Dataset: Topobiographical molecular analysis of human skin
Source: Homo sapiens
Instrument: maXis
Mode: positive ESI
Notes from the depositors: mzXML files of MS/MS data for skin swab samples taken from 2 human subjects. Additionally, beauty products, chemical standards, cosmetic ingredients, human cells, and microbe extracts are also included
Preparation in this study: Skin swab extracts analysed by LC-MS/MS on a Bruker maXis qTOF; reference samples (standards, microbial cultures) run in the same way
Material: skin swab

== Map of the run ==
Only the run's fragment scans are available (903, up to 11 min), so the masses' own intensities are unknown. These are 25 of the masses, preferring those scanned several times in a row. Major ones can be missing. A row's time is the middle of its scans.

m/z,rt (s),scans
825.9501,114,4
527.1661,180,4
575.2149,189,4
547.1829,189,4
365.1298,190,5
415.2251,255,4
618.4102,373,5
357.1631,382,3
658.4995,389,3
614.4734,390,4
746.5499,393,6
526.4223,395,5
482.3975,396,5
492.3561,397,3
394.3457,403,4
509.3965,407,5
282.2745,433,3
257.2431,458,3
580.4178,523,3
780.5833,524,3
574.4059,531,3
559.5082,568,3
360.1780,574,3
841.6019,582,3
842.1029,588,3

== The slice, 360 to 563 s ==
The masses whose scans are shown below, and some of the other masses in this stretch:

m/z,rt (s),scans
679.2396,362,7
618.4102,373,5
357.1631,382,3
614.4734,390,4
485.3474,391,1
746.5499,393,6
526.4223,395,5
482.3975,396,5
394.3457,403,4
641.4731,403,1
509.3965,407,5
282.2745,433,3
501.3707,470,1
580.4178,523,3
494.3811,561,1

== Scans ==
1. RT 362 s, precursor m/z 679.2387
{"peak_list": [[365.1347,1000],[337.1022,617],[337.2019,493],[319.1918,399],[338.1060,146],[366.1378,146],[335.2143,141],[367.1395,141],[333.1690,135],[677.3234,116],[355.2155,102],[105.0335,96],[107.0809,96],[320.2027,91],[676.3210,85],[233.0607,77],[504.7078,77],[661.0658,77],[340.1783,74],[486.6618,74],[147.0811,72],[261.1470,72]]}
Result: Ion formula probably C35H35N8O5S+. A better scan would help confirm this.
Fragment ions:
- 105.0335 C7H5O+
- 107.0809 C3H11N2O2+
Candidates for C35H34N8O5S [M+H]+, with the chance of each:
- [C-]#[N+]C(=Cc1cc2c(s1)-c1ccc(N(C)CCOC(=O)NCc3ccc(COc4nc(N)nc5nc[nH]c45)cc3)cc1C2(C)C)C(=O)OC 18%
- COC(=O)C(C#N)=Cc1cc2c(s1)-c1ccc(N(C)CCOC(=O)NCc3ccc(COc4nc(N)nc5nc[nH]c45)cc3)cc1C2(C)C 9%
- not listed 73%

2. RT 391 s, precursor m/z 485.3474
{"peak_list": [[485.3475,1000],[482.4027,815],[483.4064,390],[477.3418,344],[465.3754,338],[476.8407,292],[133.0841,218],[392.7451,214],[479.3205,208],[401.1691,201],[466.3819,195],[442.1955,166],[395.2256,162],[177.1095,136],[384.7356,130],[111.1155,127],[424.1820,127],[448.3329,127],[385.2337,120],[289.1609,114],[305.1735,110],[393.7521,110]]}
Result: Ion formula probably C27H49O7+. This ion alone may not settle the call. Much of the strong signal is not assigned to this ion.

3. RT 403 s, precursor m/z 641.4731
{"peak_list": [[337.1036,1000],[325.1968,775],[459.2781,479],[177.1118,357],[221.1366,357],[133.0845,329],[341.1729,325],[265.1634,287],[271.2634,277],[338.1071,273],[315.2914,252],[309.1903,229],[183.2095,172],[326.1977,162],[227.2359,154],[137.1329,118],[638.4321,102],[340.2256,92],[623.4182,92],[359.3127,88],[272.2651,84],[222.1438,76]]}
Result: C33H69O11+; most likely C33H68O11 as [M+H]+. No structure assigned. Likely class: Organooxygen compounds.
Fragment ions:
- 133.0845 C6H13O3+
- 137.1329 C10H17+
- 177.1118 C8H17O4+
- 183.2095 C13H27+
- 221.1366 C10H21O5+
- 227.2359 C15H31O+
- 265.1634 C12H25O6+
- 271.2634 C17H35O2+
- 309.1903 C14H29O7+
- 359.3127 C21H43O4+
- 459.2781 C20H43O11+ (C13H26 lost)
Candidates for C33H68O11 [M+H]+, with the chance of each:
- C13-Alcohol-10-ethoxylate, CCCCCCCCCCCCCOCCOCCOCCOCCOCCOCCOCCOCCOCCOCCO 23%
- CC(C)CCCCCCCCCCOCCOCCOCCOCCOCCOCCOCCOCCOCCOCCO 7%
- not listed 70%

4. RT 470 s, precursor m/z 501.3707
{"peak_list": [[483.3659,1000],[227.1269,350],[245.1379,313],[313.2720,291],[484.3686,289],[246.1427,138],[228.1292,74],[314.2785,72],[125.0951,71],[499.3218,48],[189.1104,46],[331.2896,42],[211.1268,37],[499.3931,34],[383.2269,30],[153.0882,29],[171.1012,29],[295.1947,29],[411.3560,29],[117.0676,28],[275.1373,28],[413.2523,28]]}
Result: Ion formula probably C28H53O7+.
Fragment ions:
- 125.0951 C8H13O+
- 189.1104 C9H17O4+
- 227.1269 C12H19O4+
- 245.1379 C12H21O5+
- 313.2720 C19H37O3+ (C9H16O4 lost)
- 483.3659 C28H51O6+ (H2O lost)

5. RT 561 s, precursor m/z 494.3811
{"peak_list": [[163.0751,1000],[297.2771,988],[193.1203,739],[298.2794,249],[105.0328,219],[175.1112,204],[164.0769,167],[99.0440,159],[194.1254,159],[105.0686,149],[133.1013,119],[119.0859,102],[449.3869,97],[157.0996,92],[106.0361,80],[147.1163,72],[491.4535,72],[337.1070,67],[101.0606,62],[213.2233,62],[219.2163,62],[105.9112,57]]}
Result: C29H52NO5+; most likely C29H48O5 as [M+NH4]+. No structure assigned. A better scan would help confirm this.
Fragment ions:
- 99.0440 C5H7O2+
- 101.0606 C5H9O2+
- 105.0328 C7H5O+
- 105.0686 C8H9+
- 119.0859 C9H11+
- 133.1013 C10H13+
- 147.1163 C11H15+
- 157.0996 C12H13+
- 163.0751 C10H11O2+
- 175.1112 C12H15O+
- 193.1203 C12H17O2+
- 297.2771 C19H37O2+ (C10H15NO3 lost)
Candidates for C29H48O5 [M+NH4]+, with the chance of each:
- CCCCCCCCCCCCCCCC(=O)OCC(C)OCC(C)OC(=O)c1ccccc1 (in silico) 13%
- not listed 87%

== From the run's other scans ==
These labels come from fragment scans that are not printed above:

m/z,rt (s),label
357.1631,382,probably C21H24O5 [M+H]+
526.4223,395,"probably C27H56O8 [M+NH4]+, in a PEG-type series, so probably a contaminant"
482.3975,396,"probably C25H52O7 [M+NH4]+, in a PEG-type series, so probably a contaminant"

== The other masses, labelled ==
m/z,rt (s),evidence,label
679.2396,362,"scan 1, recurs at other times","tentatively C35H35N8O5S+ (perhaps background, or a peak's tail)"
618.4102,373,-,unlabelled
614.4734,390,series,"likely a PEG-type polymer or detergent, one of a series 44.026 Da apart in neutral mass"
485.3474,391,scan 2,tentatively C27H49O7+ (the spectrum may be mixed)
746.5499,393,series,"likely a PEG-type polymer or detergent, one of a series 44.026 Da apart in neutral mass"
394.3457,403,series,"likely a PEG-type polymer or detergent, one of a series 44.026 Da apart in neutral mass"
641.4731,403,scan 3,"probably C33H68O11 [M+H]+, in a PEG-type series, so probably a contaminant"
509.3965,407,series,"likely a PEG-type polymer or detergent, one of a series 44.026 Da apart in neutral mass"
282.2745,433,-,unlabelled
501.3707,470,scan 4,tentatively C28H53O7+
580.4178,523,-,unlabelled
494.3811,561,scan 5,probably C29H48O5 [M+NH4]+